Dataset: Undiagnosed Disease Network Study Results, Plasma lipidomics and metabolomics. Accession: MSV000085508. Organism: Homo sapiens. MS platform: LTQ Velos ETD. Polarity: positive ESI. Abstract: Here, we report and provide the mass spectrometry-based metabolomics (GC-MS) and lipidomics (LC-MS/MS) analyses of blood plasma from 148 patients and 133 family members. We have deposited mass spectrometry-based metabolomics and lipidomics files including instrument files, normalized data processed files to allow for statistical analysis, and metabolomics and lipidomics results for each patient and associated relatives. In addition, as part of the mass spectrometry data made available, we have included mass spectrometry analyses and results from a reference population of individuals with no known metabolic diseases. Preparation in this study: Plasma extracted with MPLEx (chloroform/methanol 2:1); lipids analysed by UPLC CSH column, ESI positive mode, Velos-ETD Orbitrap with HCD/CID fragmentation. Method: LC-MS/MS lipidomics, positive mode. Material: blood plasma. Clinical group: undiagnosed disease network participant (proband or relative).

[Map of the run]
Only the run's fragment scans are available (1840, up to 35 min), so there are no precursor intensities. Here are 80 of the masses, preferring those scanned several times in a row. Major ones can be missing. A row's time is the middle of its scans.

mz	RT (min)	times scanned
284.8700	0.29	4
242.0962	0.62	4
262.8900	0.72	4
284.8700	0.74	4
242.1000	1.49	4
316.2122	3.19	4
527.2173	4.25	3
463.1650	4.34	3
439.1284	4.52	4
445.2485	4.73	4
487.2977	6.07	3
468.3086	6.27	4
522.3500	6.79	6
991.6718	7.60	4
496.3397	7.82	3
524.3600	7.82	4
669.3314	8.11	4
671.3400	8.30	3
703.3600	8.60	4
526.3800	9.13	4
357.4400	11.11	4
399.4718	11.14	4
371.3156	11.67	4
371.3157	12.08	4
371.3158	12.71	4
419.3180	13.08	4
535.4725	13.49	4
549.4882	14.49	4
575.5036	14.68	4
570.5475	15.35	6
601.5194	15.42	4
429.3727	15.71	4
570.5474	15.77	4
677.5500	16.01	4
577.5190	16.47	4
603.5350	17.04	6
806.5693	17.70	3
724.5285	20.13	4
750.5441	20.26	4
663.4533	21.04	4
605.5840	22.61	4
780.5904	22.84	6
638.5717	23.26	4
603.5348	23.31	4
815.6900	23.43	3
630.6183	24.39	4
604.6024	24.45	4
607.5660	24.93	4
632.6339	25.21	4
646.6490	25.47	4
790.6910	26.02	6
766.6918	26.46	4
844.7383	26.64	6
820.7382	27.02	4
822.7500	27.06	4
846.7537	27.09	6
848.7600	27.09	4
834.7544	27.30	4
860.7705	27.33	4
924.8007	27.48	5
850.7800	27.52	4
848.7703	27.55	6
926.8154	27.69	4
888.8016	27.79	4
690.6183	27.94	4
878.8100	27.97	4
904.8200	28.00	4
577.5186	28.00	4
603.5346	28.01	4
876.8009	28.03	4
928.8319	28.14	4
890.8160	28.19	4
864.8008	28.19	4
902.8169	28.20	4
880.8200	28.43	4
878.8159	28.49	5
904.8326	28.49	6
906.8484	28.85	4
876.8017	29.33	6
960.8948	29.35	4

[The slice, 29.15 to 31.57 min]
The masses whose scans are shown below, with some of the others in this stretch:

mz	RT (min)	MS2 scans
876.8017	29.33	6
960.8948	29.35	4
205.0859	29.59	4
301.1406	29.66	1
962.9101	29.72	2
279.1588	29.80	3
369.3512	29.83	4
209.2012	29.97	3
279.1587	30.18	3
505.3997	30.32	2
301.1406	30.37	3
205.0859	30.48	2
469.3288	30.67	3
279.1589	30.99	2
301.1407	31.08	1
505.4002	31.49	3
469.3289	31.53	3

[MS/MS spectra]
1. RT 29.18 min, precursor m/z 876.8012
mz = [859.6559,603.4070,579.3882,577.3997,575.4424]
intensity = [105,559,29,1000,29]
Ion formula probably C55H106NO6+. Much of the strong signal is not assigned to this ion.

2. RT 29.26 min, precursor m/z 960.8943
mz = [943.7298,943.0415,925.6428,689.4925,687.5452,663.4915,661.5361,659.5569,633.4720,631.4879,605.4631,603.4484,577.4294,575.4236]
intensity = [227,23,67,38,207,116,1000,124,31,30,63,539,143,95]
Ion formula probably C61H118NO6+. Much of the strong signal is not assigned to this ion.

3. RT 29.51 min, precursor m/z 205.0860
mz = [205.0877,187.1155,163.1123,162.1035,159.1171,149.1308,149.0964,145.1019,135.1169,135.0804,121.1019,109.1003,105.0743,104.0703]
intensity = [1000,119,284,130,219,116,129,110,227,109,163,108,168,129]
Ion formula probably C12H13O3+. This scan alone may not settle the call.

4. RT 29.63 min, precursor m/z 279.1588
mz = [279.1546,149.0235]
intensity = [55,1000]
Likely formula C16H22O4 ([M+H]+, ion C16H23O4+). Confidence 0.77. Class: Benzene and substituted derivatives.
Peak assignments: m/z 149.0235 C8H5O3+
Candidates for C16H22O4 [M+H]+, with the chance of each: Dibutyl phthalate, CCCCOC(=O)c1ccccc1C(=O)OCCCC (0.27) | Octyl hydrogen phthalate, CCCCCCCCOC(=O)c1ccccc1C(=O)O (0.07) | Diisobutyl phthalate, CC(C)COC(=O)c1ccccc1C(=O)OCC(C)C (0.07) | none of these (0.59)

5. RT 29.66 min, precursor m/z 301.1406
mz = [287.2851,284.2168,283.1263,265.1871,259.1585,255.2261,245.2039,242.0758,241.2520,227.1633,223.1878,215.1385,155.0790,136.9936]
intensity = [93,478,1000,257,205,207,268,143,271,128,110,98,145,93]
Ion formula probably C16H22NaO4+. This scan alone may not settle the call.

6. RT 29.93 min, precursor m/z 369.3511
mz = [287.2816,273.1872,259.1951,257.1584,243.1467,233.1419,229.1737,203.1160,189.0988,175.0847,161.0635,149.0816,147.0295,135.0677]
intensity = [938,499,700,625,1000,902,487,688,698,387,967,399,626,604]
The ion is C27H45+. This scan alone may not settle the call. Much of the strong signal is not assigned to this ion.

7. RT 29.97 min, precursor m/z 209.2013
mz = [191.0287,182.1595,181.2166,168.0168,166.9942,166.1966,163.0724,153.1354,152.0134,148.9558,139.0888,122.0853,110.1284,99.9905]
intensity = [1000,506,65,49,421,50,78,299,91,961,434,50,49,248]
The ion is C13H25N2+. This scan alone may not settle the call. Much of the strong signal is not assigned to this ion.

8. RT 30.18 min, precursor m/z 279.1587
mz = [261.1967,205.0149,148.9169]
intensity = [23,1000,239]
The ion is C16H23O4+. This scan alone may not settle the call. Much of the strong signal is not assigned to this ion.

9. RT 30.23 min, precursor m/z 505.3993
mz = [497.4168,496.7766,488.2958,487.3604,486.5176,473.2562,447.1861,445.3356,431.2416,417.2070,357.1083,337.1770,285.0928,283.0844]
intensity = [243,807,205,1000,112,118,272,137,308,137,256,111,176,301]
Ion formula probably C30H53N2O4+. This scan alone may not settle the call. Much of the strong signal is not assigned to this ion.

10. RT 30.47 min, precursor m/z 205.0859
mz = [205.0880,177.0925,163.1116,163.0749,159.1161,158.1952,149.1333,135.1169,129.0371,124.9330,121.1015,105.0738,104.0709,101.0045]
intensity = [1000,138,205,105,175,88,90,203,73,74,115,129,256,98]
Ion formula probably C12H13O3+. This scan alone may not settle the call.

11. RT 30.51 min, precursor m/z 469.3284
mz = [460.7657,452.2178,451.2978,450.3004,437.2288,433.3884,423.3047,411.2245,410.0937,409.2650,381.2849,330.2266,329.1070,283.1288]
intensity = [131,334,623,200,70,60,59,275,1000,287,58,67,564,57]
Ion formula probably C28H46NaO4+. This ion alone may not settle the call.

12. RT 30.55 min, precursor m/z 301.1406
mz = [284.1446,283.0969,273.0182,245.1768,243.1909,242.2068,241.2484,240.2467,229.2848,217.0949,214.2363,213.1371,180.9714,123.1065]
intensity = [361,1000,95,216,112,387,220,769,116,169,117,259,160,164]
Ion formula probably C16H22NaO4+. This scan alone may not settle the call. Much of the strong signal is not assigned to this ion.

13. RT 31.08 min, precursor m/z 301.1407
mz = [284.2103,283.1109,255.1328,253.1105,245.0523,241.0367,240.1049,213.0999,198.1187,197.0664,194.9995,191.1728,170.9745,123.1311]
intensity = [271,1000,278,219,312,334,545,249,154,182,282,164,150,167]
Ion formula probably C16H22NaO4+. This scan alone may not settle the call. Much of the strong signal is not assigned to this ion.

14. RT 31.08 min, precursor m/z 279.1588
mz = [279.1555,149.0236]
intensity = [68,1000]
Likely formula C16H22O4 ([M+H]+, ion C16H23O4+). Confidence 0.79. Class: Benzene and substituted derivatives.
Peak assignments: m/z 149.0236 C8H5O3+
Candidates for C16H22O4 [M+H]+, with the chance of each: Dibutyl phthalate, CCCCOC(=O)c1ccccc1C(=O)OCCCC (0.27) | Octyl hydrogen phthalate, CCCCCCCCOC(=O)c1ccccc1C(=O)O (0.07) | Diisobutyl phthalate, CC(C)COC(=O)c1ccccc1C(=O)OCC(C)C (0.07) | none of these (0.59)

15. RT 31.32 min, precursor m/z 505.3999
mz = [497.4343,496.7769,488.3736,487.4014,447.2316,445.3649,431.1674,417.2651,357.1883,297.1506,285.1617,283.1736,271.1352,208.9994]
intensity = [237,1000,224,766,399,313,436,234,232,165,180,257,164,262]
Ion formula probably C30H53N2O4+. This scan alone may not settle the call. Much of the strong signal is not assigned to this ion.

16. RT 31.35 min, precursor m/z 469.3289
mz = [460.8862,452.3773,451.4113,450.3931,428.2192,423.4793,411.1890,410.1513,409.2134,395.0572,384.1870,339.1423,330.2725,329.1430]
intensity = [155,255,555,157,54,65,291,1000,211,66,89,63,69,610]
Ion formula probably C28H46NaO4+. This ion alone may not settle the call.

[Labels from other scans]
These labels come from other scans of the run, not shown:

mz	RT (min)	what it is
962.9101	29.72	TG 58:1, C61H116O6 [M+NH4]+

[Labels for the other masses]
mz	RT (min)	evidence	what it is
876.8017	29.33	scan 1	tentatively C55H106NO6+ (the spectrum may be mixed)
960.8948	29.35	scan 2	tentatively C61H118NO6+ (the spectrum may be mixed)
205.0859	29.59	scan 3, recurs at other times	tentatively C12H13O3+ (perhaps background, or a peak's tail)
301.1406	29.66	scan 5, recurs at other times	tentatively C16H22NaO4+ (perhaps background, or a peak's tail)
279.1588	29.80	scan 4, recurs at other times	probably C16H22O4 [M+H]+ (perhaps background, or a peak's tail)
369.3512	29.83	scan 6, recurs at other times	probably C27H45+ (the spectrum may be mixed) (perhaps background, or a peak's tail)
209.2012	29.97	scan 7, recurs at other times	probably C13H25N2+ (the spectrum may be mixed) (perhaps background, or a peak's tail)
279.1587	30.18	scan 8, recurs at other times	probably C16H23O4+ (the spectrum may be mixed) (perhaps background, or a peak's tail)
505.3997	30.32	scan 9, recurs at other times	tentatively C30H53N2O4+ (the spectrum may be mixed) (perhaps background, or a peak's tail)
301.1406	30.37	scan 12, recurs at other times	tentatively C16H22NaO4+ (the spectrum may be mixed) (perhaps background, or a peak's tail)
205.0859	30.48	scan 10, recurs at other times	tentatively C12H13O3+ (perhaps background, or a peak's tail)
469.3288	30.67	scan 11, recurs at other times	tentatively C28H46NaO4+ (perhaps background, or a peak's tail)
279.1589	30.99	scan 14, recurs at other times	probably C16H22O4 [M+H]+ (perhaps background, or a peak's tail)
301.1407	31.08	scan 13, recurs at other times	tentatively C16H22NaO4+ (the spectrum may be mixed) (perhaps background, or a peak's tail)
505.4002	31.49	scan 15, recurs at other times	tentatively C30H53N2O4+ (the spectrum may be mixed) (perhaps background, or a peak's tail)
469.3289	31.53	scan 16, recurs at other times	tentatively C28H46NaO4+ (perhaps background, or a peak's tail)